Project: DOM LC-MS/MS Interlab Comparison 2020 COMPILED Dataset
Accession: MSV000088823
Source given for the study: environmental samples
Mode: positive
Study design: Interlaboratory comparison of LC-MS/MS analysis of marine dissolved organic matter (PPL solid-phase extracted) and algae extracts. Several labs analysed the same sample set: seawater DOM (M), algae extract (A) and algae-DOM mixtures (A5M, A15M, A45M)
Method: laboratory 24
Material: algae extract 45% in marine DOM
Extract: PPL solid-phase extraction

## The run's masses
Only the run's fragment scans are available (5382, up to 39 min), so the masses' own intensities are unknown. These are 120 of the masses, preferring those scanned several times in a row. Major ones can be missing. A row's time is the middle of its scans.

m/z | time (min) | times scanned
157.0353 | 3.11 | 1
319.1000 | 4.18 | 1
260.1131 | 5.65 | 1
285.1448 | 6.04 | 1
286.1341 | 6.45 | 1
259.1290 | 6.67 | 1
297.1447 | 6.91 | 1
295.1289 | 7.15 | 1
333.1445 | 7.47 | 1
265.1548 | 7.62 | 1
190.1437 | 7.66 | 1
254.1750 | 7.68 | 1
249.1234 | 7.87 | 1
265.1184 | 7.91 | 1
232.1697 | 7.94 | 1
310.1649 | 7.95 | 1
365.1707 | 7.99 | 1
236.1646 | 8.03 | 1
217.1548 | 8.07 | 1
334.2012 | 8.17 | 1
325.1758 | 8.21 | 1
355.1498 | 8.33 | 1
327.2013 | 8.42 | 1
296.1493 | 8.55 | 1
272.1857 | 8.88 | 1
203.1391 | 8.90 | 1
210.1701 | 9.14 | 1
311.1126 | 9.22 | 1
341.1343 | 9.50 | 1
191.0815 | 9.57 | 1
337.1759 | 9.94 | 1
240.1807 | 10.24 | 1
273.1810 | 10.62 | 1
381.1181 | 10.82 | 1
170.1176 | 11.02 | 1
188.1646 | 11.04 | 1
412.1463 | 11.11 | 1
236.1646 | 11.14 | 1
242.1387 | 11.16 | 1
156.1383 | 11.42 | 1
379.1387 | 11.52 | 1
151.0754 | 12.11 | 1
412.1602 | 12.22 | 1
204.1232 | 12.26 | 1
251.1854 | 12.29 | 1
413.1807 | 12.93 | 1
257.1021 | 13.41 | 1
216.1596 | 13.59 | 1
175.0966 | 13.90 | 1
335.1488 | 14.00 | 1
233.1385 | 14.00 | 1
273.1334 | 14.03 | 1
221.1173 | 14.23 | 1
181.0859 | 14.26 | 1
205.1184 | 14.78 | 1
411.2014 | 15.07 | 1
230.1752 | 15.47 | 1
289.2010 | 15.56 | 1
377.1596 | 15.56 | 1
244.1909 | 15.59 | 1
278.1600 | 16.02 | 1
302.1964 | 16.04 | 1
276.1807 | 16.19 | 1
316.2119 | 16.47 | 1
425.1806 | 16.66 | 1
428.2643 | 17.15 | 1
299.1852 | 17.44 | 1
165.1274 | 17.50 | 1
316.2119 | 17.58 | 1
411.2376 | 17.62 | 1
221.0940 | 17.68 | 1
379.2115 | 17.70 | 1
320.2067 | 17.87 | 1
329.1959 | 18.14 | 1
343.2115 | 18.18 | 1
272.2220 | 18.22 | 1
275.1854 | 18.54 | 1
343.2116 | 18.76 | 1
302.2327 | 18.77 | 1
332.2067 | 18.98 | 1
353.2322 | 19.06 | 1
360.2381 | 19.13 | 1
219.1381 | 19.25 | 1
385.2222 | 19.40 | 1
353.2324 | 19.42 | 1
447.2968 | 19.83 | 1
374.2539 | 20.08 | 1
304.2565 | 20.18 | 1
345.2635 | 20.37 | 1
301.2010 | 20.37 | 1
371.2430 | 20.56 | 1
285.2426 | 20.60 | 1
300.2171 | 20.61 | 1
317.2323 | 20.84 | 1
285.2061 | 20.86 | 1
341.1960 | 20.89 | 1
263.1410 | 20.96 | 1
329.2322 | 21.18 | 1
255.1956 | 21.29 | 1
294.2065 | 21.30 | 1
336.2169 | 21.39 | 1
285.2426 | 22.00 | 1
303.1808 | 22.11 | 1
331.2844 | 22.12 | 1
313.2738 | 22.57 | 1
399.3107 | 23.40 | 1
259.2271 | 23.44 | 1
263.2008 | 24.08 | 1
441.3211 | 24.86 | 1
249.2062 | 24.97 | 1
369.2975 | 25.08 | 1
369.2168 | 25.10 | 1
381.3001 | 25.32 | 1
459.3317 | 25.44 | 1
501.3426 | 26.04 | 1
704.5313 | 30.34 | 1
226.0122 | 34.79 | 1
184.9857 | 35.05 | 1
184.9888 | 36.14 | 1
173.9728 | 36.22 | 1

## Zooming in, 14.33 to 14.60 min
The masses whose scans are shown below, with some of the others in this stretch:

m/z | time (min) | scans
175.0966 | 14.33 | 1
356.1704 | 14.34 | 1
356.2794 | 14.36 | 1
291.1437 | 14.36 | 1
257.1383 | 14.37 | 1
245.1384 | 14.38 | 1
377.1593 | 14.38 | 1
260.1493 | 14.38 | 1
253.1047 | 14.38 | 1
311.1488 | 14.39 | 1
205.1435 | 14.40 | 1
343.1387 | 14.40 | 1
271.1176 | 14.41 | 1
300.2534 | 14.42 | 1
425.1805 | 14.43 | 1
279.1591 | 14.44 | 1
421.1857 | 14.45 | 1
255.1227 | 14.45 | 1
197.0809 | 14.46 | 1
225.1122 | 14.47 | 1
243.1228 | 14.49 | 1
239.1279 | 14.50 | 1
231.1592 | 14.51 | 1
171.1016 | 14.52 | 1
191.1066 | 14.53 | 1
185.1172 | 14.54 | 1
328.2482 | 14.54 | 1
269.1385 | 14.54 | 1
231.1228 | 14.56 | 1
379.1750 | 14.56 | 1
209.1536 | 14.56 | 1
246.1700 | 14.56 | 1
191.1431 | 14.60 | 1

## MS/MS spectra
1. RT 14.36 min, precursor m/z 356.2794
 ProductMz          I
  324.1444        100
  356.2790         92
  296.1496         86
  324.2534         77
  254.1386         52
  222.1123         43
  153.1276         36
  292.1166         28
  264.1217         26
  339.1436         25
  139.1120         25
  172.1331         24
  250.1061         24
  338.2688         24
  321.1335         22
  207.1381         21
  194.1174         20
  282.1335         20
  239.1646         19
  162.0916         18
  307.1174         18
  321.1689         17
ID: Losses from the precursor: H2O to 338.2688, CH4O to 324.2534. Low-mass fragments fit 172.1331 C9H18NO2+, 153.1276 C10H17O+, 139.1120 C9H15O+.

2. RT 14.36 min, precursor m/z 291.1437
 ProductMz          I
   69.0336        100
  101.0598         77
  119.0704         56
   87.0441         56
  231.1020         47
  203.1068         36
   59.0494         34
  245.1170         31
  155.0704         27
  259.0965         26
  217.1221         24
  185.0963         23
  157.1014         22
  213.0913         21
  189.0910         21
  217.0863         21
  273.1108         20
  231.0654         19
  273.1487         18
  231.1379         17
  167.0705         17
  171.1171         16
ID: Tentative formulas, best first: C13H23O7+, score 0.29. Low-mass fragments fit 155.0704 C8H11O3+, 119.0704 C5H11O3+, 101.0598 C5H9O2+, 87.0441 C4H7O2+, 69.0336 C4H5O+, 59.0494 C3H7O+.

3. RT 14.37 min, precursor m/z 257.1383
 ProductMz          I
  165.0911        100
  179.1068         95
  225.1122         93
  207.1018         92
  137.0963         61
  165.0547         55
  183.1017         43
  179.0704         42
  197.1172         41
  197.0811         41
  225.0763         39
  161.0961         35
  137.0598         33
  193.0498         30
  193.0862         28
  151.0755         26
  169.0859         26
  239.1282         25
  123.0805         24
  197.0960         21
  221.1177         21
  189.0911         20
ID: C13H21O5+; most likely C13H20O5 as [M+H]+. No structure assigned. Estimated probability 0.85.
Annotated peaks: 239.1282: C13H19O4+; 225.1122: C12H17O4+; 221.1177: C13H17O3+; 207.1018: C12H15O3+; 197.1172: C11H17O3+; 197.0811: C10H13O4+; 193.0862: C11H13O3+; 189.0911: C12H13O2+; 183.1017: C10H15O3+; 179.1068: C11H15O2+; 179.0704: C10H11O3+; 169.0859: C9H13O3+; 165.0911: C10H13O2+; 161.0961: C11H13O+; 151.0755: C9H11O2+; 137.0963: C9H13O+; 137.0598: C8H9O2+; 123.0805: C8H11O+

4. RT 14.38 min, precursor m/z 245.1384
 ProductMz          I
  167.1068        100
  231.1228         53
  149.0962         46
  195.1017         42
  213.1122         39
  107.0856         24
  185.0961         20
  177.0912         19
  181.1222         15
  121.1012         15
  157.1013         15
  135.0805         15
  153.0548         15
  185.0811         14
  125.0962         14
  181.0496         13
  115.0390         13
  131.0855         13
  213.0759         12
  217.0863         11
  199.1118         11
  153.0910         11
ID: C12H21O5+; most likely C12H20O5 as [M+H]+. No structure assigned. Estimated probability 0.92.
Annotated peaks: 231.1228: C11H19O5+; 213.1122: C11H17O4+; 195.1017: C11H15O3+; 185.0811: C9H13O4+; 181.1222: C11H17O2+; 177.0912: C11H13O2+; 167.1068: C10H15O2+; 153.0910: C9H13O2+; 149.0962: C10H13O+; 135.0805: C9H11O+; 131.0855: C10H11+; 125.0962: C8H13O+; 121.1012: C9H13+; 115.0390: C5H7O3+; 107.0856: C8H11+

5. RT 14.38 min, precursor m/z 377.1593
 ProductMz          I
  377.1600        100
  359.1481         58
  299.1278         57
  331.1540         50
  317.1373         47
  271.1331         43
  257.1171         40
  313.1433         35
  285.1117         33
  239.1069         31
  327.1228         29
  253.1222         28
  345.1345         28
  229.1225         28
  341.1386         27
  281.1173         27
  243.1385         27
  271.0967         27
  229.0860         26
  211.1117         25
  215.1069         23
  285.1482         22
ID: C20H25O7+; most likely C20H24O7 as [M+H]+. No structure assigned. Estimated probability 0.76.
Annotated peaks: 377.1600: C20H25O7+ (precursor); 345.1345: C19H21O6+; 341.1386: C20H21O5+; 331.1540: C19H23O5+; 327.1228: C19H19O5+; 313.1433: C19H21O4+; 299.1278: C18H19O4+; 285.1482: C18H21O3+; 285.1117: C17H17O4+; 281.1173: C18H17O3+; 271.1331: C17H19O3+; 271.0967: C16H15O4+; 257.1171: C16H17O3+; 253.1222: C17H17O2+; 243.1385: C16H19O2+; 239.1069: C16H15O2+; 229.1225: C15H17O2+; 229.0860: C14H13O3+; 215.1069: C14H15O2+; 211.1117: C15H15O+

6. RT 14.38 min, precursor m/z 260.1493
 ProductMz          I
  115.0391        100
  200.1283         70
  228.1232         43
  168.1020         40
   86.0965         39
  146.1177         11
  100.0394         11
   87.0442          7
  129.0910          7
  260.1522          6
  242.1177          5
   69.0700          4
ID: Composition C12H22NO5+; not identified further. Estimated probability 1.00. Likely class: Carboxylic acids and derivatives.
Annotated peaks: 260.1522: C12H22NO5+ (precursor); 228.1232: C11H18NO4+; 200.1283: C10H18NO3+; 168.1020: C9H14NO2+; 146.1177: C7H16NO2+; 129.0910: C7H13O2+; 115.0391: C5H7O3+; 100.0394: C4H6NO2+; 87.0442: C4H7O2+; 86.0965: C5H12N+; 69.0700: C5H9+

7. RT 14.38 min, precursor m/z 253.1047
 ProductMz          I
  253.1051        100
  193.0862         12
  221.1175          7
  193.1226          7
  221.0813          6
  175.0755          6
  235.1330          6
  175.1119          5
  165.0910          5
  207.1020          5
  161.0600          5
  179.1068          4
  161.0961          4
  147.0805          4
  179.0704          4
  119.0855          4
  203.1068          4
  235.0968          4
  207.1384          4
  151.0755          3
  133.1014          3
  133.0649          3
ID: C11H18NaO5+; most likely C11H18O5 as [M+Na]+. No structure assigned. Estimated probability 0.86.
Annotated peaks: 253.1051: C11H18NaO5+ (precursor); 193.0862: C11H13O3+; 179.1068: C11H15O2+; 179.0704: C10H11O3+; 175.0755: C11H11O2+; 165.0910: C10H13O2+; 161.0961: C11H13O+; 161.0600: C10H9O2+; 151.0755: C9H11O2+; 147.0805: C10H11O+; 133.1014: C10H13+; 133.0649: C9H9O+; 119.0855: C9H11+

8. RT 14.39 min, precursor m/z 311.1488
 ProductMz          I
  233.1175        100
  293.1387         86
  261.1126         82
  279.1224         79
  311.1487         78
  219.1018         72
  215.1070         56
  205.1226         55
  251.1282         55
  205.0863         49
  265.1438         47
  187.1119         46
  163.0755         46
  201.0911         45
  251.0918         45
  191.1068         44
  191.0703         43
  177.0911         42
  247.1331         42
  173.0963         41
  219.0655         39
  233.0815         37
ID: C16H23O6+; most likely C16H22O6 as [M+H]+. No structure assigned. Estimated probability 0.91.
Annotated peaks: 311.1487: C16H23O6+ (precursor); 293.1387: C16H21O5+; 279.1224: C15H19O5+; 265.1438: C15H21O4+; 261.1126: C15H17O4+; 251.1282: C14H19O4+; 251.0918: C13H15O5+; 247.1331: C15H19O3+; 233.1175: C14H17O3+; 233.0815: C13H13O4+; 219.1018: C13H15O3+; 215.1070: C14H15O2+; 205.1226: C13H17O2+; 205.0863: C12H13O3+; 201.0911: C13H13O2+; 191.1068: C12H15O2+; 191.0703: C11H11O3+; 187.1119: C13H15O+; 177.0911: C11H13O2+; 173.0963: C12H13O+; 163.0755: C10H11O2+

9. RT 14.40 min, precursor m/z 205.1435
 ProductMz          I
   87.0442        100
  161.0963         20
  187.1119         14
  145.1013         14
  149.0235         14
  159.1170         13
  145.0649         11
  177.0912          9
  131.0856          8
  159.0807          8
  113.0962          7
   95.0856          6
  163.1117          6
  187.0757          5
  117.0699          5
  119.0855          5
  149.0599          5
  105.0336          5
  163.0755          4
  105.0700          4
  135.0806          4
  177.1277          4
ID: C10H21O4+; most likely C10H20O4 as [M+H]+. No structure assigned. Estimated probability 0.80.
Annotated peaks: 135.0806: C9H11O+; 119.0855: C9H11+; 117.0699: C9H9+; 113.0962: C7H13O+; 105.0700: C8H9+; 95.0856: C7H11+; 87.0442: C4H7O2+

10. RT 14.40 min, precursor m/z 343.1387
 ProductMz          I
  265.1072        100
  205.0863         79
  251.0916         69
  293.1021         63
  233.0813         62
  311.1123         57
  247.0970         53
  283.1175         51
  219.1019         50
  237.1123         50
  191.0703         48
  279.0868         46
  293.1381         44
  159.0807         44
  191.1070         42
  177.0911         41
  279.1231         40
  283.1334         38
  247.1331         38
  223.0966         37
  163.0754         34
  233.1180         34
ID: C16H23O8+; most likely C16H22O8 as [M+H]+. No structure assigned. Estimated probability 0.94.
Annotated peaks: 311.1123: C15H19O7+; 293.1021: C15H17O6+; 283.1175: C14H19O6+; 279.1231: C15H19O5+; 279.0868: C14H15O6+; 265.1072: C14H17O5+; 251.0916: C13H15O5+; 247.1331: C15H19O3+; 247.0970: C14H15O4+; 237.1123: C13H17O4+; 233.1180: C14H17O3+; 233.0813: C13H13O4+; 223.0966: C12H15O4+; 219.1019: C13H15O3+; 205.0863: C12H13O3+; 191.1070: C12H15O2+; 191.0703: C11H11O3+; 177.0911: C11H13O2+; 163.0754: C10H11O2+; 159.0807: C11H11O+

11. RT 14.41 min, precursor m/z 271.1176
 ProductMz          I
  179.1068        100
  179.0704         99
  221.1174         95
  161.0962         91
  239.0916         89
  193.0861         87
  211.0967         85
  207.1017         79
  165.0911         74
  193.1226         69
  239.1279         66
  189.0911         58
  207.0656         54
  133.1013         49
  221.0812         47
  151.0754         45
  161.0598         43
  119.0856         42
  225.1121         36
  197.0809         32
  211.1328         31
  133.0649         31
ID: C13H19O6+; most likely C13H18O6 as [M+H]+. No structure assigned. Estimated probability 0.82.
Annotated peaks: 239.0916: C12H15O5+; 225.1121: C12H17O4+; 221.0812: C12H13O4+; 211.0967: C11H15O4+; 207.1017: C12H15O3+; 207.0656: C11H11O4+; 197.0809: C10H13O4+; 193.1226: C12H17O2+; 193.0861: C11H13O3+; 189.0911: C12H13O2+; 179.1068: C11H15O2+; 179.0704: C10H11O3+; 165.0911: C10H13O2+; 161.0962: C11H13O+; 161.0598: C10H9O2+; 151.0754: C9H11O2+; 133.1013: C10H13+; 133.0649: C9H9O+; 119.0856: C9H11+

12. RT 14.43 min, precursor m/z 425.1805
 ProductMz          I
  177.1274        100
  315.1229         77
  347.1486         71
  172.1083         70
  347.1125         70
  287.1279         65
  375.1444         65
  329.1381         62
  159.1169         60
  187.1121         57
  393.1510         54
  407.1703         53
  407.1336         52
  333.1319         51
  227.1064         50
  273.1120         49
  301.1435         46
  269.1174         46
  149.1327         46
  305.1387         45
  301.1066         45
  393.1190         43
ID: Best ion formula, uncertain: C21H29O9+. Another ion of the same compound would help confirm this. Estimated probability 0.83.
Annotated peaks: 407.1703: C21H27O8+; 375.1444: C20H23O7+; 347.1486: C19H23O6+; 347.1125: C18H19O7+; 329.1381: C19H21O5+; 315.1229: C18H19O5+; 305.1387: C17H21O5+; 301.1435: C18H21O4+; 287.1279: C17H19O4+; 273.1120: C16H17O4+; 227.1064: C15H15O2+; 187.1121: C13H15O+; 177.1274: C12H17O+; 159.1169: C12H15+; 149.1327: C11H17+

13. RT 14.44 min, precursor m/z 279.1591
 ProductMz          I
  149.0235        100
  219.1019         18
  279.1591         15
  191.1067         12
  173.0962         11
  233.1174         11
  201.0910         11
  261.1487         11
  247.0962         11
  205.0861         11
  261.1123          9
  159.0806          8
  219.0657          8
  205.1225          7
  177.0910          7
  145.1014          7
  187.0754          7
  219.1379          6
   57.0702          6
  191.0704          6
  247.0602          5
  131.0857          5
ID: Composition C16H23O4+; not identified further. Estimated probability 1.00. Likely class: Benzene and substituted derivatives.
Annotated peaks: 279.1591: C16H23O4+ (precursor); 261.1487: C16H21O3+; 233.1174: C14H17O3+; 219.1379: C14H19O2+; 219.1019: C13H15O3+; 205.1225: C13H17O2+; 205.0861: C12H13O3+; 201.0910: C13H13O2+; 191.1067: C12H15O2+; 191.0704: C11H11O3+; 177.0910: C11H13O2+; 173.0962: C12H13O+; 159.0806: C11H11O+; 149.0235: C8H5O3+; 145.1014: C11H13+; 131.0857: C10H11+; 57.0702: C4H9+

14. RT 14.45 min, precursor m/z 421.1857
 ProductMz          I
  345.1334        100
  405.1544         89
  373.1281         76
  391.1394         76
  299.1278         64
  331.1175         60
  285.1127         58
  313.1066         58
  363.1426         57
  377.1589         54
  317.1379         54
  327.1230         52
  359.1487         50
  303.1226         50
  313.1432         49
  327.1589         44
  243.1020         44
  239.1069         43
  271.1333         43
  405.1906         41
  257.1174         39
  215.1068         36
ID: C22H29O8+; most likely C22H28O8 as [M+H]+. No structure assigned. Estimated probability 0.72.
Annotated peaks: 405.1544: C21H25O8+; 391.1394: C20H23O8+; 377.1589: C20H25O7+; 373.1281: C20H21O7+; 359.1487: C20H23O6+; 345.1334: C19H21O6+; 331.1175: C18H19O6+; 327.1589: C20H23O4+; 327.1230: C19H19O5+; 317.1379: C18H21O5+; 313.1432: C19H21O4+; 303.1226: C17H19O5+; 299.1278: C18H19O4+; 285.1127: C17H17O4+; 271.1333: C17H19O3+; 257.1174: C16H17O3+; 243.1020: C15H15O3+; 239.1069: C16H15O2+; 215.1068: C14H15O2+

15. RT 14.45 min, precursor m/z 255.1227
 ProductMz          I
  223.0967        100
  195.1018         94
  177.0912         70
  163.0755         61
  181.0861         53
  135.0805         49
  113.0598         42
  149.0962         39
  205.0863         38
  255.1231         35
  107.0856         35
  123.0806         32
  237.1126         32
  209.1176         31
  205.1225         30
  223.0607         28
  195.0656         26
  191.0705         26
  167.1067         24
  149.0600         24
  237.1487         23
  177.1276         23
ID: C13H19O5+; most likely C13H18O5 as [M+H]+. No structure assigned. Estimated probability 0.88.
Annotated peaks: 255.1231: C13H19O5+ (precursor); 237.1126: C13H17O4+; 223.0967: C12H15O4+; 209.1176: C12H17O3+; 205.0863: C12H13O3+; 195.1018: C11H15O3+; 195.0656: C10H11O4+; 191.0705: C11H11O3+; 181.0861: C10H13O3+; 177.1276: C12H17O+; 177.0912: C11H13O2+; 167.1067: C10H15O2+; 163.0755: C10H11O2+; 149.0962: C10H13O+; 149.0600: C9H9O2+; 135.0805: C9H11O+; 123.0806: C8H11O+; 113.0598: C6H9O2+; 107.0856: C8H11+

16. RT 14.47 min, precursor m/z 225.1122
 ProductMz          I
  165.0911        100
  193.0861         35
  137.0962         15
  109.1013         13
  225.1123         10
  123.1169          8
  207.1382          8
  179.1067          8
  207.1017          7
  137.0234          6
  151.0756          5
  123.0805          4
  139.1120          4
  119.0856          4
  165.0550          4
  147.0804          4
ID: Composition C12H17O4+; not identified further. Estimated probability 1.00.
Annotated peaks: 225.1123: C12H17O4+ (precursor); 207.1017: C12H15O3+; 193.0861: C11H13O3+; 179.1067: C11H15O2+; 165.0911: C10H13O2+; 165.0550: C9H9O3+; 151.0756: C9H11O2+; 147.0804: C10H11O+; 139.1120: C9H15O+; 137.0962: C9H13O+; 137.0234: C7H5O3+; 123.1169: C9H15+; 123.0805: C8H11O+; 119.0856: C9H11+; 109.1013: C8H13+

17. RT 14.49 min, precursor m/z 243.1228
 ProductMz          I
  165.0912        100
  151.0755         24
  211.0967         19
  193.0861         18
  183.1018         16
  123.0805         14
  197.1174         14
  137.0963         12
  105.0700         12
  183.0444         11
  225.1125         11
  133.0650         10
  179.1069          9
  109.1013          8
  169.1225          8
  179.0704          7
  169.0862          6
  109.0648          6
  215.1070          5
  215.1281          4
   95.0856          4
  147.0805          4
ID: C12H19O5+; most likely C12H18O5 as [M+H]+. No structure assigned. Estimated probability 0.92.
Annotated peaks: 225.1125: C12H17O4+; 215.1281: C11H19O4+; 211.0967: C11H15O4+; 197.1174: C11H17O3+; 193.0861: C11H13O3+; 183.1018: C10H15O3+; 179.1069: C11H15O2+; 179.0704: C10H11O3+; 169.1225: C10H17O2+; 169.0862: C9H13O3+; 165.0912: C10H13O2+; 151.0755: C9H11O2+; 147.0805: C10H11O+; 137.0963: C9H13O+; 133.0650: C9H9O+; 123.0805: C8H11O+; 109.1013: C8H13+; 109.0648: C7H9O+; 105.0700: C8H9+; 95.0856: C7H11+

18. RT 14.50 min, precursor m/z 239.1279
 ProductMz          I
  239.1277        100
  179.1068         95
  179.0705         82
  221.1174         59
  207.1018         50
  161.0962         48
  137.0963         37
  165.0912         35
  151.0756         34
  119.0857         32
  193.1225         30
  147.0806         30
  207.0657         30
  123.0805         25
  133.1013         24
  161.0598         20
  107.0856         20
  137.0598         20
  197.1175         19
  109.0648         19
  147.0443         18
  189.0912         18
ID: Composition C13H19O4+; not identified further. Estimated probability 1.00.
Annotated peaks: 239.1277: C13H19O4+ (precursor); 221.1174: C13H17O3+; 207.1018: C12H15O3+; 197.1175: C11H17O3+; 193.1225: C12H17O2+; 189.0912: C12H13O2+; 179.1068: C11H15O2+; 179.0705: C10H11O3+; 165.0912: C10H13O2+; 161.0962: C11H13O+; 161.0598: C10H9O2+; 151.0756: C9H11O2+; 147.0806: C10H11O+; 137.0963: C9H13O+; 137.0598: C8H9O2+; 133.1013: C10H13+; 123.0805: C8H11O+; 119.0857: C9H11+; 109.0648: C7H9O+; 107.0856: C8H11+

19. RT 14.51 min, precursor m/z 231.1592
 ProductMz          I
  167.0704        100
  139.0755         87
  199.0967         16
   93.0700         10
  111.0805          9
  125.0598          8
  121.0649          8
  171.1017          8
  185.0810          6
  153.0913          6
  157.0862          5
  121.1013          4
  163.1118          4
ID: C12H23O4+; most likely C12H22O4 as [M+H]+. No structure assigned. Much of the strong signal is not assigned to this ion.

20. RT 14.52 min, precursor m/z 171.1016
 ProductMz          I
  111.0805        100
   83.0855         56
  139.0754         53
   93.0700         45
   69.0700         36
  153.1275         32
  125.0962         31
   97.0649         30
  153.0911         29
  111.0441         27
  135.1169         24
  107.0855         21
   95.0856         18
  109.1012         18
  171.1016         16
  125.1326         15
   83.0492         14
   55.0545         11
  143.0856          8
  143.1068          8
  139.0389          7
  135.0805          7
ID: Composition C9H15O3+; not identified further. Estimated probability 1.00.
Annotated peaks: 171.1016: C9H15O3+ (precursor); 153.0911: C9H13O2+; 143.1068: C8H15O2+; 139.0754: C8H11O2+; 135.0805: C9H11O+; 125.0962: C8H13O+; 111.0805: C7H11O+; 111.0441: C6H7O2+; 109.1012: C8H13+; 107.0855: C8H11+; 97.0649: C6H9O+; 95.0856: C7H11+; 93.0700: C7H9+; 83.0855: C6H11+; 83.0492: C5H7O+; 69.0700: C5H9+; 55.0545: C4H7+

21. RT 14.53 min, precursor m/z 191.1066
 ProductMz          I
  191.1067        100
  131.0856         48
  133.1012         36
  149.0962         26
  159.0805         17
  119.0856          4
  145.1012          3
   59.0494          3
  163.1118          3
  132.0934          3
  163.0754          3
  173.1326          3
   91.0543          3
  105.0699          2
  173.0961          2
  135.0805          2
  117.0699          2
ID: Composition C12H15O2+; not identified further. Estimated probability 1.00.
Annotated peaks: 191.1067: C12H15O2+ (precursor); 173.0961: C12H13O+; 163.1118: C11H15O+; 163.0754: C10H11O2+; 159.0805: C11H11O+; 149.0962: C10H13O+; 145.1012: C11H13+; 135.0805: C9H11O+; 133.1012: C10H13+; 131.0856: C10H11+; 119.0856: C9H11+; 117.0699: C9H9+; 105.0699: C8H9+; 91.0543: C7H7+; 59.0494: C3H7O+

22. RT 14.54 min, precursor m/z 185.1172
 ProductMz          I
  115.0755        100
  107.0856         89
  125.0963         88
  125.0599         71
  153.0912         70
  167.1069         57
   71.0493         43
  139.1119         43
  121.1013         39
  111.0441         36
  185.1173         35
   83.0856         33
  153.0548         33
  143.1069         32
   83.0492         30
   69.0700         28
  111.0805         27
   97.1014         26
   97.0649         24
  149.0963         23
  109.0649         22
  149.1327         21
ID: C10H17O3+; most likely C10H16O3 as [M+H]+. No structure assigned. Estimated probability 0.89.
Annotated peaks: 185.1173: C10H17O3+ (precursor); 167.1069: C10H15O2+; 153.0912: C9H13O2+; 149.0963: C10H13O+; 143.1069: C8H15O2+; 139.1119: C9H15O+; 125.0963: C8H13O+; 125.0599: C7H9O2+; 121.1013: C9H13+; 115.0755: C6H11O2+; 111.0805: C7H11O+; 111.0441: C6H7O2+; 109.0649: C7H9O+; 107.0856: C8H11+; 97.1014: C7H13+; 97.0649: C6H9O+; 83.0856: C6H11+; 83.0492: C5H7O+; 71.0493: C4H7O+; 69.0700: C5H9+

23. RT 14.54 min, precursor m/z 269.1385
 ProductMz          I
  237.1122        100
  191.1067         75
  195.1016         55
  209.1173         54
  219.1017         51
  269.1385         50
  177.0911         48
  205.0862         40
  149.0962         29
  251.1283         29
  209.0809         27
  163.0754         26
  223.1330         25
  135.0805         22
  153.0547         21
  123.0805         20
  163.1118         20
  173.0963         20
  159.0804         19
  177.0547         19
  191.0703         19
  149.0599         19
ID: Composition C14H21O5+; not identified further. Estimated probability 1.00.
Annotated peaks: 269.1385: C14H21O5+ (precursor); 251.1283: C14H19O4+; 237.1122: C13H17O4+; 223.1330: C13H19O3+; 219.1017: C13H15O3+; 209.1173: C12H17O3+; 209.0809: C11H13O4+; 205.0862: C12H13O3+; 195.1016: C11H15O3+; 191.1067: C12H15O2+; 191.0703: C11H11O3+; 177.0911: C11H13O2+; 173.0963: C12H13O+; 163.1118: C11H15O+; 163.0754: C10H11O2+; 159.0804: C11H11O+; 153.0547: C8H9O3+; 149.0962: C10H13O+; 149.0599: C9H9O2+; 135.0805: C9H11O+; 123.0805: C8H11O+

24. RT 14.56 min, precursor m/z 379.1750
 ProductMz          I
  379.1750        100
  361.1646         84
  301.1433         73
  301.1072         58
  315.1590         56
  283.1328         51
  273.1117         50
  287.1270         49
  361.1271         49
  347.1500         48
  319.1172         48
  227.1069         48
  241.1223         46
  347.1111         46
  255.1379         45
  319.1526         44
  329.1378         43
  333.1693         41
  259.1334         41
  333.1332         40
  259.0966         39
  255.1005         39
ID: C20H27O7+; most likely C20H26O7 as [M+H]+. No structure assigned. Estimated probability 0.93.
Annotated peaks: 379.1750: C20H27O7+ (precursor); 361.1646: C20H25O6+; 347.1500: C19H23O6+; 333.1693: C19H25O5+; 333.1332: C18H21O6+; 329.1378: C19H21O5+; 319.1172: C17H19O6+; 315.1590: C19H23O4+; 301.1433: C18H21O4+; 301.1072: C17H17O5+; 283.1328: C18H19O3+; 273.1117: C16H17O4+; 259.1334: C16H19O3+; 259.0966: C15H15O4+; 255.1379: C17H19O2+; 241.1223: C16H17O2+; 227.1069: C15H15O2+

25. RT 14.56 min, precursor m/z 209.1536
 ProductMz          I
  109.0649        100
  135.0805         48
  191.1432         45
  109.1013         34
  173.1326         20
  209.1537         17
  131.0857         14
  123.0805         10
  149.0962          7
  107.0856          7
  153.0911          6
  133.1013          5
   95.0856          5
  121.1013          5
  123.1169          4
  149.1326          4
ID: Composition C13H21O2+; not identified further. Estimated probability 1.00.
Annotated peaks: 209.1537: C13H21O2+ (precursor); 191.1432: C13H19O+; 173.1326: C13H17+; 153.0911: C9H13O2+; 149.1326: C11H17+; 149.0962: C10H13O+; 135.0805: C9H11O+; 133.1013: C10H13+; 131.0857: C10H11+; 123.1169: C9H15+; 123.0805: C8H11O+; 121.1013: C9H13+; 109.1013: C8H13+; 109.0649: C7H9O+; 107.0856: C8H11+; 95.0856: C7H11+

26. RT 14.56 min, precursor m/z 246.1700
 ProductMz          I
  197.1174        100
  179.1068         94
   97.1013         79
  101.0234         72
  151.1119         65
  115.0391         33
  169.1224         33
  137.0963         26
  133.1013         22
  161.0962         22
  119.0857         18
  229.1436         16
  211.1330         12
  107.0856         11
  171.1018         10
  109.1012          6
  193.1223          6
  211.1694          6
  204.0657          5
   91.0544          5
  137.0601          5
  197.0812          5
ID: Composition C12H24NO4+; not identified further. Estimated probability 1.00.
Annotated peaks: 229.1436: C12H21O4+; 211.1330: C12H19O3+; 197.1174: C11H17O3+; 193.1223: C12H17O2+; 179.1068: C11H15O2+; 171.1018: C9H15O3+; 169.1224: C10H17O2+; 161.0962: C11H13O+; 151.1119: C10H15O+; 137.0963: C9H13O+; 133.1013: C10H13+; 119.0857: C9H11+; 115.0391: C5H7O3+; 109.1012: C8H13+; 107.0856: C8H11+; 101.0234: C4H5O3+; 97.1013: C7H13+; 91.0544: C7H7+

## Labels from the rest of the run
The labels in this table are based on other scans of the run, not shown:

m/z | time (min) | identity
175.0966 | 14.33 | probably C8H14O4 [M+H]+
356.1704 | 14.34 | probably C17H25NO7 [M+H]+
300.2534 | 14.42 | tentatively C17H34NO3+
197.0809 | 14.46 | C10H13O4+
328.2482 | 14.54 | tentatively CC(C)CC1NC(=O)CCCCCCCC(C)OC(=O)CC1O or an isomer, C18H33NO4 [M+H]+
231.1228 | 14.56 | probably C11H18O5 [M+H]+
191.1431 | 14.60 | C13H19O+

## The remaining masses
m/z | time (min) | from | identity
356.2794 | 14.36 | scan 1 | not assigned
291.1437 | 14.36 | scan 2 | not assigned
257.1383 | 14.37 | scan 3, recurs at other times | probably C13H20O5 [M+H]+ (perhaps background, or a peak's tail)
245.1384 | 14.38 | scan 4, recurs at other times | probably C12H20O5 [M+H]+ (perhaps background, or a peak's tail)
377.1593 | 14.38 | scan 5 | probably C20H24O7 [M+H]+
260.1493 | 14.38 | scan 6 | C12H22NO5+
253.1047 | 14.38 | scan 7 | probably C11H18O5 [M+Na]+
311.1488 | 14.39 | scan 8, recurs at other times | probably C16H22O6 [M+H]+ (perhaps background, or a peak's tail)
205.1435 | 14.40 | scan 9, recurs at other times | probably C10H20O4 [M+H]+ (perhaps background, or a peak's tail)
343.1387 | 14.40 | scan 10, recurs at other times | probably C16H22O8 [M+H]+ (perhaps background, or a peak's tail)
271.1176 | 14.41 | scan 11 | probably C13H18O6 [M+H]+
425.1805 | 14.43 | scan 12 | tentatively C21H29O9+
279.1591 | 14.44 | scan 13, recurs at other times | C16H23O4+ (perhaps background, or a peak's tail)
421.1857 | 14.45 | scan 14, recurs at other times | probably C22H28O8 [M+H]+ (perhaps background, or a peak's tail)
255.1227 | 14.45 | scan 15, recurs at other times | probably C13H18O5 [M+H]+ (perhaps background, or a peak's tail)
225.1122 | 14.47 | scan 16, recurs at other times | C12H17O4+ (perhaps background, or a peak's tail)
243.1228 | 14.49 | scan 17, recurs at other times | probably C12H18O5 [M+H]+ (perhaps background, or a peak's tail)
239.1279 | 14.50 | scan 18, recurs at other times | C13H19O4+ (perhaps background, or a peak's tail)
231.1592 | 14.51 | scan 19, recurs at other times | probably C12H22O4 [M+H]+ (the spectrum may be mixed) (perhaps background, or a peak's tail)
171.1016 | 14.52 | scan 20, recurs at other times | C9H15O3+ (perhaps background, or a peak's tail)
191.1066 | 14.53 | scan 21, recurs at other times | C12H15O2+ (perhaps background, or a peak's tail)
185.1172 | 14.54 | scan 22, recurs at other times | probably C10H16O3 [M+H]+ (perhaps background, or a peak's tail)
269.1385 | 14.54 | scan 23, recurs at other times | C14H21O5+ (perhaps background, or a peak's tail)
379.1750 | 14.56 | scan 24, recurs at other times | probably C20H26O7 [M+H]+ (perhaps background, or a peak's tail)
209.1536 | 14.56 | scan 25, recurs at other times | C13H21O2+ (perhaps background, or a peak's tail)
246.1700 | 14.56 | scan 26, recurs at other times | C12H24NO4+ (perhaps background, or a peak's tail)